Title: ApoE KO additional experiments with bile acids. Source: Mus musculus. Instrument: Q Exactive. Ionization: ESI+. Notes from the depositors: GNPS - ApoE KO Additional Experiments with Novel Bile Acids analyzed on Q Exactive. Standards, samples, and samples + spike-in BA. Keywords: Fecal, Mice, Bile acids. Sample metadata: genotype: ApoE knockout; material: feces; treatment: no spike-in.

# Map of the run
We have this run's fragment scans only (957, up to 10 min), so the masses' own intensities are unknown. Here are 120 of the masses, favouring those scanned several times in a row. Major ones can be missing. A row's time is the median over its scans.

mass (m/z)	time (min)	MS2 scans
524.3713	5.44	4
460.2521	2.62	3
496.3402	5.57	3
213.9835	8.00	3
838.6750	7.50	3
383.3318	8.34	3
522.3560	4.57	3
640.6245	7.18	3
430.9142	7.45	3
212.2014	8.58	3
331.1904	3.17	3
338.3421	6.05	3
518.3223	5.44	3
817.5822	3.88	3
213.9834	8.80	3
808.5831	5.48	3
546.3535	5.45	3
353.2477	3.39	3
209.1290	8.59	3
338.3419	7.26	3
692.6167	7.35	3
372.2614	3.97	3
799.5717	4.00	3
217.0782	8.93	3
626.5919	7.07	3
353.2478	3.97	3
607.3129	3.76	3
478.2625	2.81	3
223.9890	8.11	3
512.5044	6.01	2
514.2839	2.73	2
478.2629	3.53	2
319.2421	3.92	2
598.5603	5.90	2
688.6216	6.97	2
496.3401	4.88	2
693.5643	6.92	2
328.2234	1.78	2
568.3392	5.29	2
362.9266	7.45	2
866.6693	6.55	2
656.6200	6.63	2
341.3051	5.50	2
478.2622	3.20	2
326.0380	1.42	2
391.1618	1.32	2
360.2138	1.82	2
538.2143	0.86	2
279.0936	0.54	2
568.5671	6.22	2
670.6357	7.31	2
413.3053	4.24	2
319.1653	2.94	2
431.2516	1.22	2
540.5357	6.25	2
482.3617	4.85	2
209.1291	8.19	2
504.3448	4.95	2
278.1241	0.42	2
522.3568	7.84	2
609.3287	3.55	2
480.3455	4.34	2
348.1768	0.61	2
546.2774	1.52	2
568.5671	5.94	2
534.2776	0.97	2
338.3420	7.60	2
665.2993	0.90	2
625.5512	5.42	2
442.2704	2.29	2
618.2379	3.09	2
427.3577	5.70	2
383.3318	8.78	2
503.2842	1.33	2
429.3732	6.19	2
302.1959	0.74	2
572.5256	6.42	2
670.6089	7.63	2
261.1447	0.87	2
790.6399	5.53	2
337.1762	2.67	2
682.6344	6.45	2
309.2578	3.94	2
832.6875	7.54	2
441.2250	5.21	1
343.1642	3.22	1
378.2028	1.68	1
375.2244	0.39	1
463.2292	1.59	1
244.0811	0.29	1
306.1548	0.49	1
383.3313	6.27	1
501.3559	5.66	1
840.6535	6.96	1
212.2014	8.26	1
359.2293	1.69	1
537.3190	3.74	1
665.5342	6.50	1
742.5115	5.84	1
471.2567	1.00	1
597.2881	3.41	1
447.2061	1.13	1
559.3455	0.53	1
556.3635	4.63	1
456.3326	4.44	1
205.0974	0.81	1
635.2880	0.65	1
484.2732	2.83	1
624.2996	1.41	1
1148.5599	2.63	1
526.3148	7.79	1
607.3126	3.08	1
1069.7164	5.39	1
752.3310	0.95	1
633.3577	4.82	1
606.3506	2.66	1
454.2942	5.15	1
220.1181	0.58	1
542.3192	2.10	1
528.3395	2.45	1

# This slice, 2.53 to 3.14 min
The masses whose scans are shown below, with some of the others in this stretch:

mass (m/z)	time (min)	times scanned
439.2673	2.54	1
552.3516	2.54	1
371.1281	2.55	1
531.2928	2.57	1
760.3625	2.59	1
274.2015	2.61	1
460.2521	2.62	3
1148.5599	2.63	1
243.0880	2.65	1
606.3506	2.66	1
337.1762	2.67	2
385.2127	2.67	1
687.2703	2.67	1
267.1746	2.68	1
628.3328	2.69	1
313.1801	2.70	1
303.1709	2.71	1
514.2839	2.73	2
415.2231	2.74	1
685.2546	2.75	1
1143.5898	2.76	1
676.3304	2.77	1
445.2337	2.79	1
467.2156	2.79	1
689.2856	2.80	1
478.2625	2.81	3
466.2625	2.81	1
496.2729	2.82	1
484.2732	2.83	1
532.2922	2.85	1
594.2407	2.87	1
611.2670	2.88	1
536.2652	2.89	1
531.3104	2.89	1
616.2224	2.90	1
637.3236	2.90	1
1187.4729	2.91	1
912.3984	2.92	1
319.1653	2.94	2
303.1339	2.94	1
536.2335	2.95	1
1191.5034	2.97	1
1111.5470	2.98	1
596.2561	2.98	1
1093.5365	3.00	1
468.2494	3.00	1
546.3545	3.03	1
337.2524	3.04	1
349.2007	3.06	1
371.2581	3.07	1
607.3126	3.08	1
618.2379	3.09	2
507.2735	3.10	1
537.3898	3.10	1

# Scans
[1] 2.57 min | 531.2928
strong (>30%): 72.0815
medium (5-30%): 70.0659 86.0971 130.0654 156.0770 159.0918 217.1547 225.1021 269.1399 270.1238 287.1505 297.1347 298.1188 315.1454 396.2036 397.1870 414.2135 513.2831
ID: Likely formula C26H38N6O6 ([M+H]+, ion C26H39N6O6+). Estimated probability 0.98.
Assigned peaks: m/z 70.0659 C4H8N+; m/z 72.0815 C4H10N+; m/z 86.0971 C5H12N+; m/z 130.0654 C9H8N+; m/z 156.0770 C6H10N3O2+; m/z 159.0918 C10H11N2+; m/z 217.1547 C10H21N2O3+; m/z 225.1021 C14H13N2O+; m/z 270.1238 C15H16N3O2+; m/z 298.1188 C16H16N3O3+; m/z 315.1454 C16H19N4O3+; m/z 396.2036 C21H26N5O3+; m/z 397.1870 C21H25N4O4+; m/z 414.2135 C21H28N5O4+; m/z 513.2831 C26H37N6O5+ loss of H2O
Structure candidates for C26H38N6O6 [M+H]+, most likely first: CC(C)C(NC(=O)C(NC(=O)C(Cc1c[nH]c2ccccc12)NC(=O)C(N)CCC(N)=O)C(C)C)C(=O)O (in silico) 21%; not listed 79%

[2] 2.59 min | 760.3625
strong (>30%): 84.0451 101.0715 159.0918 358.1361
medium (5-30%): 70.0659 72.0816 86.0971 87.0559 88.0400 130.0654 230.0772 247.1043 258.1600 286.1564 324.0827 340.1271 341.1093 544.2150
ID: Likely formula C34H49N9O11 ([M+H]+, ion C34H50N9O11+). Estimated probability 0.96. Class: Polypeptides.
Assigned peaks: m/z 70.0659 C4H8N+; m/z 72.0816 C4H10N+; m/z 84.0451 C4H6NO+; m/z 86.0971 C5H12N+; m/z 87.0559 C3H7N2O+; m/z 88.0400 C3H6NO2+; m/z 101.0715 C4H9N2O+; m/z 130.0654 C9H8N+; m/z 159.0918 C10H11N2+; m/z 230.0772 C8H12N3O5+; m/z 247.1043 C8H15N4O5+; m/z 258.1600 C15H20N3O+; m/z 286.1564 C16H20N3O2+; m/z 324.0827 C13H14N3O7+; m/z 544.2150 C24H30N7O8+
Structure candidates for C34H49N9O11 [M+H]+, most likely first: CC(C)C(NC(=O)C(NC(=O)C(Cc1c[nH]c2ccccc12)NC(=O)C(CCC(N)=O)NC(=O)C(CC(=O)O)NC(=O)C(N)CC(N)=O)C(C)C)C(=O)O (in silico) 20%; not listed 80%

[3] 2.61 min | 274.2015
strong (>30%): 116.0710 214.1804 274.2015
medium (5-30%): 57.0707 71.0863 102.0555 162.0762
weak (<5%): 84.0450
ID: Ion formula C14H28NO4+; adduct and structure open. Estimated probability 1.00. Class: Carboxylic acids and derivatives.
Assigned peaks: m/z 57.0707 C4H9+; m/z 71.0863 C5H11+; m/z 84.0450 C4H6NO+; m/z 102.0555 C4H8NO2+; m/z 116.0710 C5H10NO2+; m/z 162.0762 C6H12NO4+; m/z 214.1804 C12H24NO2+ loss of C2H4O2; m/z 274.2015 C14H28NO4+ (precursor)

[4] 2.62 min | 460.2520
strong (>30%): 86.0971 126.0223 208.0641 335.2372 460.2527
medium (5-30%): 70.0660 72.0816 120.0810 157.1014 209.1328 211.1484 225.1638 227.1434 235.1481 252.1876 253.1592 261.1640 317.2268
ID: Best ion formula, uncertain: C26H38NO4S+. Possibly formed in the source. Estimated probability 0.53.
Assigned peaks: m/z 70.0660 C4H8N+; m/z 72.0816 C4H10N+; m/z 86.0971 C5H12N+; m/z 120.0810 C8H10N+; m/z 126.0223 C2H8NO3S+; m/z 157.1014 C12H13+; m/z 208.0641 C7H14NO4S+; m/z 209.1328 C16H17+; m/z 211.1484 C16H19+; m/z 225.1638 C17H21+; m/z 227.1434 C16H19O+; m/z 235.1481 C18H19+; m/z 252.1876 C19H24+•; m/z 253.1592 C18H21O+; m/z 261.1640 C20H21+; m/z 317.2268 C24H29+; m/z 335.2372 C24H31O+; m/z 460.2527 C26H38NO4S+ (precursor)

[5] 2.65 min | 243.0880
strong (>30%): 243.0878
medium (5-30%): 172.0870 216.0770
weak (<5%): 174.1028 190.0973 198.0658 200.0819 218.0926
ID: lumichrome, C12H10N4O2, [M+H]+, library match (level 2). SMILES Cc1cc2nc3[nH]c(=O)[nH]c(=O)c3nc2cc1C. Belongs to Organoheterocyclic compounds / Pteridines and derivatives.
Assigned peaks: m/z 172.0870 C10H10N3+ loss of C2HNO2; m/z 198.0658 C11H8N3O+ loss of CH3NO; m/z 200.0819 C11H10N3O+ loss of HNCO; m/z 216.0770 C11H10N3O2+ loss of HCN; m/z 243.0878 C12H11N4O2+ (precursor)

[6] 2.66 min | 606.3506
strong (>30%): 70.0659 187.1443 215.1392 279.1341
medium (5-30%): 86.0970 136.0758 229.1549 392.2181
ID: Likely formula C30H47N5O8 ([M+H]+, ion C30H48N5O8+). Estimated probability 0.97. Class: Polypeptides.
Assigned peaks: m/z 70.0659 C4H8N+; m/z 86.0970 C5H12N+; m/z 136.0758 C8H10NO+; m/z 187.1443 C9H19N2O2+; m/z 215.1392 C10H19N2O3+; m/z 229.1549 C11H21N2O3+; m/z 279.1341 C14H19N2O4+; m/z 392.2181 C20H30N3O5+

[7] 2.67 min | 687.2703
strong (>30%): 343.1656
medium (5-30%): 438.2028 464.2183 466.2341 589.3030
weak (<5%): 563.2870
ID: Tentative formulas, best first: C33H43N4O10S+, score 0.10. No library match.

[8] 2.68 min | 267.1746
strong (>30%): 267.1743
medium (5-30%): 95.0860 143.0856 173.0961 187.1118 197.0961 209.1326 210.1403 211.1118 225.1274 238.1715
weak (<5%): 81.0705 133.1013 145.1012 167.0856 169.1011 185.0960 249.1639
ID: Ion formula C19H23O+; adduct and structure open. Estimated probability 0.99.
Assigned peaks: m/z 81.0705 C6H9+; m/z 95.0860 C7H11+; m/z 133.1013 C10H13+; m/z 143.0856 C11H11+; m/z 145.1012 C11H13+; m/z 167.0856 C13H11+; m/z 169.1011 C13H13+ loss of C6H10O; m/z 173.0961 C12H13O+ loss of C7H10; m/z 185.0960 C13H13O+ loss of C6H10; m/z 187.1118 C13H15O+ loss of C6H8; m/z 197.0961 C14H13O+ loss of C5H10; m/z 209.1326 C16H17+ loss of C3H6O; m/z 210.1403 C16H18+•; m/z 211.1118 C15H15O+ loss of C4H8; m/z 225.1274 C16H17O+ loss of C3H6; m/z 238.1715 C18H22+•; m/z 249.1639 C19H21+ loss of H2O; m/z 267.1743 C19H23O+ (precursor)

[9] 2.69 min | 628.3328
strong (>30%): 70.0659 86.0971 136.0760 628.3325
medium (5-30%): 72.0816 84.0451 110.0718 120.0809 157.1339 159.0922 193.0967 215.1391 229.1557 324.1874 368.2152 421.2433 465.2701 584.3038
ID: Comes out with scan 6, and the two masses fit one molecule, C30H47N5O8, as [M+H]+ there and [M+Na]+ here. The ion is then C30H47N5NaO8+.
Assigned peaks: m/z 70.0659 C4H8N+; m/z 72.0816 C4H10N+; m/z 84.0451 C4H6NO+; m/z 86.0971 C5H12N+; m/z 110.0718 C5H8N3+; m/z 120.0809 C8H10N+; m/z 136.0760 C8H10NO+; m/z 157.1339 C8H17N2O+; m/z 159.0922 C10H11N2+; m/z 193.0967 C10H13N2O2+; m/z 215.1391 C10H19N2O3+; m/z 324.1874 C11H26N5O6+; m/z 421.2433 C19H34N4NaO5+; m/z 628.3325 C30H47N5NaO8+ (precursor)

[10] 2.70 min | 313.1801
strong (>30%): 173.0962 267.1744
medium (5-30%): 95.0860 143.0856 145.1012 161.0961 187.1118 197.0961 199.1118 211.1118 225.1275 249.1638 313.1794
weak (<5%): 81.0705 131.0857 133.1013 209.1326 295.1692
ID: Ion formula C20H25O3+; adduct and structure open. Estimated probability 1.00.
Assigned peaks: m/z 81.0705 C6H9+; m/z 95.0860 C7H11+; m/z 131.0857 C10H11+; m/z 133.1013 C10H13+; m/z 143.0856 C11H11+; m/z 145.1012 C11H13+; m/z 161.0961 C11H13O+; m/z 173.0962 C12H13O+; m/z 187.1118 C13H15O+; m/z 197.0961 C14H13O+; m/z 199.1118 C14H15O+; m/z 209.1326 C16H17+; m/z 211.1118 C15H15O+; m/z 225.1275 C16H17O+ loss of C4H8O2; m/z 249.1638 C19H21+ loss of CH2O2 + H2O; m/z 267.1744 C19H23O+ loss of CH2O2; m/z 295.1692 C20H23O2+ loss of H2O; m/z 313.1794 C20H25O3+ (precursor)

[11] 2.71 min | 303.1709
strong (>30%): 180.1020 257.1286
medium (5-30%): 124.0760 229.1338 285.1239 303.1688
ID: Best ion formula, uncertain: C17H23N2O3+. Estimated probability 0.75.
Assigned peaks: m/z 124.0760 C7H10NO+; m/z 180.1020 C10H14NO2+; m/z 229.1338 C14H17N2O+ loss of C3H6O2; m/z 257.1286 C15H17N2O2+ loss of C2H6O; m/z 303.1688 C17H23N2O3+ (precursor)

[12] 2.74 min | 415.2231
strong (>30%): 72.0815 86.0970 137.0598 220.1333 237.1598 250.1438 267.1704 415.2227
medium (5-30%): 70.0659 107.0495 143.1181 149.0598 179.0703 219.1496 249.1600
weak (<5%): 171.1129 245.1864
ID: Likely formula C23H30N2O5 ([M+H]+, ion C23H31N2O5+). Estimated probability 0.99. Class: Phenols.
Assigned peaks: m/z 70.0659 C4H8N+; m/z 72.0815 C4H10N+; m/z 86.0970 C5H12N+; m/z 107.0495 C7H7O+; m/z 137.0598 C8H9O2+; m/z 143.1181 C7H15N2O+; m/z 149.0598 C9H9O2+; m/z 171.1129 C8H15N2O2+; m/z 179.0703 C10H11O3+; m/z 219.1496 C13H19N2O+; m/z 220.1333 C13H18NO2+; m/z 237.1598 C13H21N2O2+; m/z 245.1864 C12H25N2O3+; m/z 249.1600 C14H21N2O2+; m/z 250.1438 C14H20NO3+; m/z 267.1704 C14H23N2O3+; m/z 415.2227 C23H31N2O5+ (precursor)
Structure candidates for C23H30N2O5 [M+H]+, most likely first: COc1cc(CCC(=O)NCCCCNC(=O)CCc2ccc(O)cc2)ccc1O (in silico) 21%; not listed 79%

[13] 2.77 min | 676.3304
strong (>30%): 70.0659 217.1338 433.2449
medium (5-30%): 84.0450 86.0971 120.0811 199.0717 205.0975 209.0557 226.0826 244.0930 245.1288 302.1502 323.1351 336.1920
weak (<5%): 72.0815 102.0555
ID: Likely formula C31H45N7O10 ([M+H]+, ion C31H46N7O10+). Estimated probability 0.97. Class: Polypeptides.
Assigned peaks: m/z 70.0659 C4H8N+; m/z 72.0815 C4H10N+; m/z 84.0450 C4H6NO+; m/z 86.0971 C5H12N+; m/z 102.0555 C4H8NO2+; m/z 120.0811 C8H10N+; m/z 199.0717 C8H11N2O4+; m/z 205.0975 C11H13N2O2+; m/z 209.0557 C9H9N2O4+; m/z 217.1338 C13H17N2O+; m/z 226.0826 C9H12N3O4+; m/z 244.0930 C9H14N3O5+; m/z 245.1288 C14H17N2O2+; m/z 302.1502 C16H20N3O3+; m/z 336.1920 C17H26N3O4+

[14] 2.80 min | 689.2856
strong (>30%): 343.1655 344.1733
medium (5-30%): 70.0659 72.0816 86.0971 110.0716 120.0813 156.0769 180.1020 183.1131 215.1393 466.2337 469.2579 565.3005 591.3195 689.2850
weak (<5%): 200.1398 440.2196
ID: Low-mass fragments fit 156.0769 C6H10N3O2+, 120.0813 C8H10N+, 110.0716 C5H8N3+, 86.0971 C5H12N+. Possible markers: 86.0971 (leucine or isoleucine immonium). Formula: undetermined. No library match.

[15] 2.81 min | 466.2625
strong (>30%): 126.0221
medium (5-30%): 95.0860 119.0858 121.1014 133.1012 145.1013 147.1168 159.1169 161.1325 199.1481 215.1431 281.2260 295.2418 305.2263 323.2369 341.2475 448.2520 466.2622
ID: Level 3: related to the [M+H-2H2O]+ ion of taurohyocholic acid, CC(CCC(=O)NCCS(=O)(=O)O)C1CCC2C3C(O)C(O)C4CC(O)CCC4(C)C3CCC12C, with -CH2 (-14.0157 Da). That gives C25H40NO5S+. The scaffold is a hypothesis.
Assigned peaks: m/z 95.0860 C7H11+; m/z 119.0858 C9H11+; m/z 121.1014 C9H13+; m/z 126.0221 C2H8NO3S+; m/z 133.1012 C10H13+; m/z 145.1013 C11H13+; m/z 147.1168 C11H15+; m/z 159.1169 C12H15+; m/z 161.1325 C12H17+; m/z 199.1481 C15H19+; m/z 295.2418 C22H31+; m/z 305.2263 C23H29+; m/z 323.2369 C23H31O+; m/z 341.2475 C23H33O2+; m/z 448.2520 C25H38NO4S+ loss of H2O; m/z 466.2622 C25H40NO5S+ (precursor)

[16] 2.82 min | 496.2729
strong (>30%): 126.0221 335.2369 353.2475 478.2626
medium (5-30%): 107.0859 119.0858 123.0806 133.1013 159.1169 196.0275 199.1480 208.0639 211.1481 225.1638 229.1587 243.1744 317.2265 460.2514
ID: Ion formula C26H42NO6S+; adduct and structure open. Estimated probability 1.00.
Assigned peaks: m/z 107.0859 C8H11+; m/z 119.0858 C9H11+; m/z 123.0806 C8H11O+; m/z 126.0221 C2H8NO3S+; m/z 133.1013 C10H13+; m/z 159.1169 C12H15+; m/z 196.0275 C5H10NO5S+; m/z 199.1480 C15H19+; m/z 208.0639 C7H14NO4S+; m/z 211.1481 C16H19+; m/z 225.1638 C17H21+; m/z 229.1587 C16H21O+; m/z 243.1744 C17H23O+; m/z 317.2265 C24H29+; m/z 335.2369 C24H31O+; m/z 353.2475 C24H33O2+; m/z 460.2514 C26H38NO4S+ loss of 2 H2O; m/z 478.2626 C26H40NO5S+ loss of H2O

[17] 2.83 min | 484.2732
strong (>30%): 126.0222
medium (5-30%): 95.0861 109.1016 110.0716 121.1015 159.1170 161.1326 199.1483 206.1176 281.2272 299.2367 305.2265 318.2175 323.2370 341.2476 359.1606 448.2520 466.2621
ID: Level 3: related to the [M+H-H2O]+ ion of taurohyocholic acid, CC(CCC(=O)NCCS(=O)(=O)O)C1CCC2C3C(O)C(O)C4CC(O)CCC4(C)C3CCC12C, with -CH2 (-14.0157 Da). Ion formula C25H42NO6S+. Treat the relationship as a lead only.
Assigned peaks: m/z 95.0861 C7H11+; m/z 109.1016 C8H13+; m/z 121.1015 C9H13+; m/z 126.0222 C2H8NO3S+; m/z 159.1170 C12H15+; m/z 161.1326 C12H17+; m/z 199.1483 C15H19+; m/z 305.2265 C23H29+; m/z 323.2370 C23H31O+; m/z 341.2476 C23H33O2+; m/z 448.2520 C25H38NO4S+ loss of 2 H2O; m/z 466.2621 C25H40NO5S+ loss of H2O

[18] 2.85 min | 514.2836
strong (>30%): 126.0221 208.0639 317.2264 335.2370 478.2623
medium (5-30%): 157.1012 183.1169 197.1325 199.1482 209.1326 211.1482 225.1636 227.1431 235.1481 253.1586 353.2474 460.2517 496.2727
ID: Ion formula C26H44NO7S+; adduct and structure open. Estimated probability 1.00. Class: Steroids and steroid derivatives.
Assigned peaks: m/z 126.0221 C2H8NO3S+; m/z 157.1012 C12H13+; m/z 183.1169 C14H15+; m/z 197.1325 C15H17+; m/z 199.1482 C15H19+; m/z 208.0639 C7H14NO4S+; m/z 209.1326 C16H17+; m/z 211.1482 C16H19+; m/z 225.1636 C17H21+; m/z 227.1431 C16H19O+; m/z 235.1481 C18H19+; m/z 253.1586 C18H21O+; m/z 317.2264 C24H29+; m/z 335.2370 C24H31O+; m/z 353.2474 C24H33O2+; m/z 460.2517 C26H38NO4S+ loss of 3 H2O; m/z 478.2623 C26H40NO5S+ loss of 2 H2O; m/z 496.2727 C26H42NO6S+ loss of H2O

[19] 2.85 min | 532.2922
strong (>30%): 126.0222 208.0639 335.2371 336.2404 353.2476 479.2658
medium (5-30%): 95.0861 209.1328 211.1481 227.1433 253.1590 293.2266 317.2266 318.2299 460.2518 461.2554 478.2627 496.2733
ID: Likely formula C26H45NO8S ([M+H]+, ion C26H46NO8S+). Estimated probability 0.94.
Assigned peaks: m/z 95.0861 C7H11+; m/z 126.0222 C2H8NO3S+; m/z 208.0639 C7H14NO4S+; m/z 209.1328 C16H17+; m/z 211.1481 C16H19+; m/z 227.1433 C16H19O+; m/z 253.1590 C18H21O+; m/z 317.2266 C24H29+; m/z 335.2371 C24H31O+; m/z 353.2476 C24H33O2+; m/z 460.2518 C26H38NO4S+; m/z 478.2627 C26H40NO5S+ loss of 3 H2O; m/z 496.2733 C26H42NO6S+ loss of 2 H2O

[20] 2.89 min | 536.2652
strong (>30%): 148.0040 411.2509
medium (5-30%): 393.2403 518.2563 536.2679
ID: [M+Na]+ of C26H43NO7S; probably CC(CCC(=O)NCCS(=O)(=O)O)C1CCC2C3C(O)CC4CC(=O)CCC4(C)C3CC(O)C12C or a near isomer. Estimated probability 0.80. Class: Steroids and steroid derivatives.
Assigned peaks: m/z 411.2509 C24H36NaO4+; m/z 518.2563 C26H41NNaO6S+ loss of H2O; m/z 536.2679 C26H43NNaO7S+ (precursor)
Structure candidates for C26H43NO7S [M+Na]+, most likely first: CC(CCC(=O)NCCS(=O)(=O)O)C1CCC2C3C(O)CC4CC(=O)CCC4(C)C3CC(O)C12C 29%; not listed 71%

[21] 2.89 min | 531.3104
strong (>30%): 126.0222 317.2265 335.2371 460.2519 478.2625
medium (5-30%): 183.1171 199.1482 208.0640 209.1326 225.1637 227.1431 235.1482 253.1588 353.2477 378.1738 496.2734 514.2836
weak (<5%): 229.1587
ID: Elutes with scan 20, and together they fit one molecule, C26H43NO7S, as [M+Na]+ there and [M+NH4]+ here. The ion is then C26H47N2O7S+.
Assigned peaks: m/z 126.0222 C2H8NO3S+; m/z 183.1171 C14H15+; m/z 199.1482 C15H19+; m/z 208.0640 C7H14NO4S+; m/z 225.1637 C17H21+; m/z 227.1431 C16H19O+; m/z 229.1587 C16H21O+; m/z 460.2519 C26H38NO4S+; m/z 478.2625 C26H40NO5S+ loss of 2 H2O + NH3; m/z 496.2734 C26H42NO6S+ loss of H2O + NH3; m/z 514.2836 C26H44NO7S+ loss of NH3
Structure candidates for C26H43NO7S [M+NH4]+, most likely first: 7-oxo-taurodeoxycholate, CC(CCC(=O)NCCS(=O)(=O)O)C1CCC2C3C(=O)CC4CC(O)CCC4(C)C3CC(O)C12C 44%; not listed 56%

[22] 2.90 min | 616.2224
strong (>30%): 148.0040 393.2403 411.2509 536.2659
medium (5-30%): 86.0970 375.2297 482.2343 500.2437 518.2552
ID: Likely formula C26H43NO10S2 ([M+Na]+, ion C26H43NNaO10S2+). Estimated probability 0.97. Class: Steroids and steroid derivatives.
Assigned peaks: m/z 86.0970 C5H12N+; m/z 411.2509 C24H36NaO4+; m/z 518.2552 C26H41NNaO6S+ loss of H2O4S; m/z 536.2659 C26H43NNaO7S+ loss of SO3
Structure candidates for C26H43NO10S2 [M+Na]+, most likely first: CC(CCC(=O)NCCS(=O)(=O)O)C1CCC2C3C(=O)CC4CC(OS(=O)(=O)O)CCC4(C)C3CC(O)C12C (in silico) 7%; CC(CCC(=O)NCCS(=O)(=O)O)C1CCC2C3C(OS(=O)(=O)O)CC4CC(=O)CCC4(C)C3CC(O)C12C (in silico) 4%; not listed 89%

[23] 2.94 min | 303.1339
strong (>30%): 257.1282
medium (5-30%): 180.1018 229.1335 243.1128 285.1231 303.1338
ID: Likely formula C16H18N2O4 ([M+H]+, ion C16H19N2O4+). Estimated probability 0.92.
Assigned peaks: m/z 180.1018 C10H14NO2+; m/z 229.1335 C14H17N2O+ loss of C2H2O3; m/z 243.1128 C14H15N2O2+ loss of C2H4O2; m/z 257.1282 C15H17N2O2+ loss of CH2O2; m/z 285.1231 C16H17N2O3+ loss of H2O; m/z 303.1338 C16H19N2O4+ (precursor)
Structure candidates for C16H18N2O4 [M+H]+, most likely first: C=CC1=C(C)C(=CC2=C(C)C(CCC(=O)O)C(=O)N2)NC1=O 17%; not listed 83%

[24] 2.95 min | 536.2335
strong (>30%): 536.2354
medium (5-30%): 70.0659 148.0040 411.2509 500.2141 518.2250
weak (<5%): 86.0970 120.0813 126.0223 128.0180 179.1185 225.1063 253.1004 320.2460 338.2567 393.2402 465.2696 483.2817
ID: Mass differences fit 2 H2O to 500.2141. Low-mass fragments fit 120.0813 C8H10N+, 86.0970 C5H12N+. Possible markers: 86.0970 (leucine or isoleucine immonium). Formula: undetermined. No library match.

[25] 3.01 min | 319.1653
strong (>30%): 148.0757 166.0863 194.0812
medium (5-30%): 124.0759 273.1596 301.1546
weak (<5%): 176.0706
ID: Likely formula C17H22N2O4 ([M+H]+, ion C17H23N2O4+). Estimated probability 0.95.
Assigned peaks: m/z 124.0759 C7H10NO+; m/z 148.0757 C9H10NO+; m/z 166.0863 C9H12NO2+; m/z 176.0706 C10H10NO2+; m/z 194.0812 C10H12NO3+; m/z 273.1596 C16H21N2O2+ loss of CH2O2; m/z 301.1546 C17H21N2O3+ loss of H2O

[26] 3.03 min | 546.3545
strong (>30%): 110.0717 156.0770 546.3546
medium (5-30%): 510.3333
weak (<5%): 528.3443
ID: Likely formula C30H47N3O6 ([M+H]+, ion C30H48N3O6+). Estimated probability 1.00. Class: Steroids and steroid derivatives.
Assigned peaks: m/z 110.0717 C5H8N3+; m/z 156.0770 C6H10N3O2+; m/z 510.3333 C30H44N3O4+ loss of 2 H2O; m/z 528.3443 C30H46N3O5+ loss of H2O; m/z 546.3546 C30H48N3O6+ (precursor)
Structure candidates for C30H47N3O6 [M+H]+, most likely first: His-CA, CC(CCC(=O)NC(Cc1cnc[nH]1)C(=O)O)C1CCC2C3C(O)CC4CC(O)CCC4(C)C3CC(O)C12C 14%; His-bMCA, CC(CCC(=O)NC(Cc1cnc[nH]1)C(=O)O)C1CCC2C3C(O)C(O)C4CC(O)CCC4(C)C3CCC12C (in silico) 8%; not listed 78%

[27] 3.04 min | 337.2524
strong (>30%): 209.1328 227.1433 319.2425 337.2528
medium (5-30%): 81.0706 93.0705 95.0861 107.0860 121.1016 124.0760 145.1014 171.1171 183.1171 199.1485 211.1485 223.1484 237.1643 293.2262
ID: Best ion formula, uncertain: C24H33O+. Possibly formed in the source. Estimated probability 0.84.
Assigned peaks: m/z 81.0706 C6H9+; m/z 93.0705 C7H9+; m/z 95.0861 C7H11+; m/z 107.0860 C8H11+; m/z 121.1016 C9H13+; m/z 145.1014 C11H13+; m/z 171.1171 C13H15+; m/z 183.1171 C14H15+; m/z 199.1485 C15H19+; m/z 209.1328 C16H17+; m/z 211.1485 C16H19+; m/z 223.1484 C17H19+; m/z 227.1433 C16H19O+; m/z 237.1643 C18H21+; m/z 293.2262 C22H29+ loss of C2H4O; m/z 319.2425 C24H31+ loss of H2O; m/z 337.2528 C24H33O+ (precursor)

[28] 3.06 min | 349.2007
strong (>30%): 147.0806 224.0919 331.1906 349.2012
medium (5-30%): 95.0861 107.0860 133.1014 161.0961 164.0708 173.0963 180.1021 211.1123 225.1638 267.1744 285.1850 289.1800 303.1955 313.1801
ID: Likely formula C20H28O5 ([M+H]+, ion C20H29O5+). Estimated probability 0.96.
Assigned peaks: m/z 95.0861 C7H11+; m/z 107.0860 C8H11+; m/z 133.1014 C10H13+; m/z 147.0806 C10H11O+; m/z 161.0961 C11H13O+; m/z 173.0963 C12H13O+; m/z 225.1638 C17H21+; m/z 267.1744 C19H23O+; m/z 285.1850 C19H25O2+ loss of CH2O2 + H2O; m/z 289.1800 C18H25O3+ loss of C2H4O2; m/z 303.1955 C19H27O3+ loss of CH2O2; m/z 313.1801 C20H25O3+ loss of 2 H2O; m/z 331.1906 C20H27O4+ loss of H2O; m/z 349.2012 C20H29O5+ (precursor)

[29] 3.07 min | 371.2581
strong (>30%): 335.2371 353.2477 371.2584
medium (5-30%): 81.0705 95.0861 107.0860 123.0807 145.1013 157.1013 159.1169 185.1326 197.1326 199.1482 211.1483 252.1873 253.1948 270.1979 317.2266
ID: Ion formula C24H35O3+; adduct and structure open. Estimated probability 1.00. Class: Steroids and steroid derivatives.
Assigned peaks: m/z 81.0705 C6H9+; m/z 95.0861 C7H11+; m/z 107.0860 C8H11+; m/z 123.0807 C8H11O+; m/z 145.1013 C11H13+; m/z 157.1013 C12H13+; m/z 159.1169 C12H15+; m/z 185.1326 C14H17+; m/z 197.1326 C15H17+; m/z 199.1482 C15H19+; m/z 211.1483 C16H19+; m/z 252.1873 C19H24+•; m/z 253.1948 C19H25+; m/z 270.1979 C19H26O+•; m/z 317.2266 C24H29+ loss of 3 H2O; m/z 335.2371 C24H31O+ loss of 2 H2O; m/z 353.2477 C24H33O2+ loss of H2O; m/z 371.2584 C24H35O3+ (precursor)

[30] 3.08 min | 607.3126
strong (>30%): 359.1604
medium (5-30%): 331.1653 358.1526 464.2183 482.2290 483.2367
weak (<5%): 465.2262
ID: Likely formula C33H42N4O7 ([M+H]+, ion C33H43N4O7+). Estimated probability 0.92. Class: Tetrapyrroles and derivatives.
Assigned peaks: m/z 331.1653 C18H23N2O4+; m/z 358.1526 C19H22N2O5+•; m/z 359.1604 C19H23N2O5+; m/z 464.2183 C26H30N3O5+; m/z 482.2290 C26H32N3O6+

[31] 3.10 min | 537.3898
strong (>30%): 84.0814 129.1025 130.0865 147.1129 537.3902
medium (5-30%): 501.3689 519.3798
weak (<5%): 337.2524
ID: Likely formula C30H52N2O6 ([M+H]+, ion C30H53N2O6+). Estimated probability 0.98. Class: Steroids and steroid derivatives.
Assigned peaks: m/z 84.0814 C5H10N+; m/z 129.1025 C6H13N2O+; m/z 130.0865 C6H12NO2+; m/z 147.1129 C6H15N2O2+; m/z 501.3689 C30H49N2O4+ loss of 2 H2O; m/z 519.3798 C30H51N2O5+ loss of H2O; m/z 537.3902 C30H53N2O6+ (precursor)
Structure candidates for C30H52N2O6 [M+H]+, most likely first: Lys-bMCA, CC(CCC(=O)NC(CCCCN)C(=O)O)C1CCC2C3C(O)C(O)C4CC(O)CCC4(C)C3CCC12C (in silico) 7%; Lys-CA, CC(CCC(=O)NC(CCCCN)C(=O)O)C1CCC2C3C(O)CC4CC(O)CCC4(C)C3CC(O)C12C 5%; not listed 88%

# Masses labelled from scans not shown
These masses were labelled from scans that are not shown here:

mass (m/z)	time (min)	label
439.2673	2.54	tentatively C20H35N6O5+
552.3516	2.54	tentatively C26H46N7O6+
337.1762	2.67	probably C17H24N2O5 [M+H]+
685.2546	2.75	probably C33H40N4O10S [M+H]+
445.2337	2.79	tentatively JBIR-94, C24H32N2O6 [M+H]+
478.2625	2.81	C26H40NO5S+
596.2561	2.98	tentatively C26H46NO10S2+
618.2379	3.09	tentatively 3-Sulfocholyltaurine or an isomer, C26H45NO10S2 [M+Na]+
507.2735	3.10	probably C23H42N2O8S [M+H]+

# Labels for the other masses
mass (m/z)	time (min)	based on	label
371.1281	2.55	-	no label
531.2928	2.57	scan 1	probably C26H38N6O6 [M+H]+
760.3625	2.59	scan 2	probably C34H49N9O11 [M+H]+
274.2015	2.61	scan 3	C14H28NO4+
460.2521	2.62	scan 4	tentatively C26H38NO4S+
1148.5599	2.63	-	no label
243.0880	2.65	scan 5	putatively lumichrome, C12H10N4O2 [M+H]+
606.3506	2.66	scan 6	probably C30H47N5O8 [M+H]+
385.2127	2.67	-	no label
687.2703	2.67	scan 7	no label
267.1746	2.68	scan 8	C19H23O+
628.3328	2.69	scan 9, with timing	probably [M+Na]+ of the molecule that gives 606.3506 (C30H47N5O8)
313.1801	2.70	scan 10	C20H25O3+
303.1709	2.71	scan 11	tentatively C17H23N2O3+
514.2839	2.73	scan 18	C26H44NO7S+
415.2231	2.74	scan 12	probably C23H30N2O5 [M+H]+
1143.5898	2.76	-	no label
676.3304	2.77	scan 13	probably C31H45N7O10 [M+H]+
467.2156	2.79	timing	probably [M+Na]+ of the molecule that gives 445.2337 (tentatively JBIR-94)
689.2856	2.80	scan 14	no label
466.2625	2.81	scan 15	C25H40NO5S+
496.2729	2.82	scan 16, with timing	probably [M+H-2H2O]+ of the molecule that gives 532.2922 (C26H45NO8S)
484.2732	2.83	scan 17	C25H42NO6S+
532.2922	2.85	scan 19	probably C26H45NO8S [M+H]+
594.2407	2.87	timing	probably [M+H]+ of the molecule that gives 616.2224 (C26H43NO10S2)
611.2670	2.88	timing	probably [M+NH4]+ of the molecule that gives 616.2224 (C26H43NO10S2)
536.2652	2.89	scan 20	likely CC(CCC(=O)NCCS(=O)(=O)O)C1CCC2C3C(O)CC4CC(=O)CCC4(C)C3CC(O)C12C or an isomer, C26H43NO7S [M+Na]+
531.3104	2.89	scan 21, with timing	probably [M+NH4]+ of the molecule that gives 536.2652 (C26H43NO7S)
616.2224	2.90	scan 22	probably C26H43NO10S2 [M+Na]+
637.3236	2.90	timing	probably [2M+H]+ of the molecule that gives 319.1653 (C17H22N2O4)
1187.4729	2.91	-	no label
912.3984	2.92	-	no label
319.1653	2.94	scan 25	probably C17H22N2O4 [M+H]+
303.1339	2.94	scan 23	probably C16H18N2O4 [M+H]+
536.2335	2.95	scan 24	no label
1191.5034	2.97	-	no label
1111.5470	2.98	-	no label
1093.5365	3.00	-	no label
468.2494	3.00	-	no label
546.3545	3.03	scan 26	probably C30H47N3O6 [M+H]+
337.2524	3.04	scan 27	tentatively C24H33O+
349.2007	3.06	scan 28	probably C20H28O5 [M+H]+
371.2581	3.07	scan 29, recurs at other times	C24H35O3+ (perhaps background, or a peak's tail)
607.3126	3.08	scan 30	probably C33H42N4O7 [M+H]+
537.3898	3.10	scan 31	probably C30H52N2O6 [M+H]+

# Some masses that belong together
- At 2.66 min, 2 masses probably come from one molecule, C30H47N5O8: 606.3506 [M+H]+ and 628.3328 [M+Na]+.
- At 2.79 min, 2 masses probably come from one molecule, tentatively JBIR-94 (C24H32N2O6): 445.2337 [M+H]+ and 467.2156 [M+Na]+.
- At 2.85 min, 2 masses probably come from one molecule, C26H45NO8S: 532.2922 [M+H]+ and 496.2729 [M+H-2H2O]+.
- At 2.89 min, 2 masses probably come from one molecule, likely CC(CCC(=O)NCCS(=O)(=O)O)C1CCC2C3C(O)CC4CC(=O)CCC4(C)C3CC(O)C12C or an isomer (C26H43NO7S): 536.2652 [M+Na]+ and 531.3104 [M+NH4]+.
- At 2.90 min, 3 masses probably come from one molecule, C26H43NO10S2: 616.2224 [M+Na]+, 594.2407 [M+H]+ and 611.2670 [M+NH4]+.
- At 2.94 min, 2 masses probably come from one molecule, C17H22N2O4: 319.1653 [M+H]+ and 637.3236 [2M+H]+.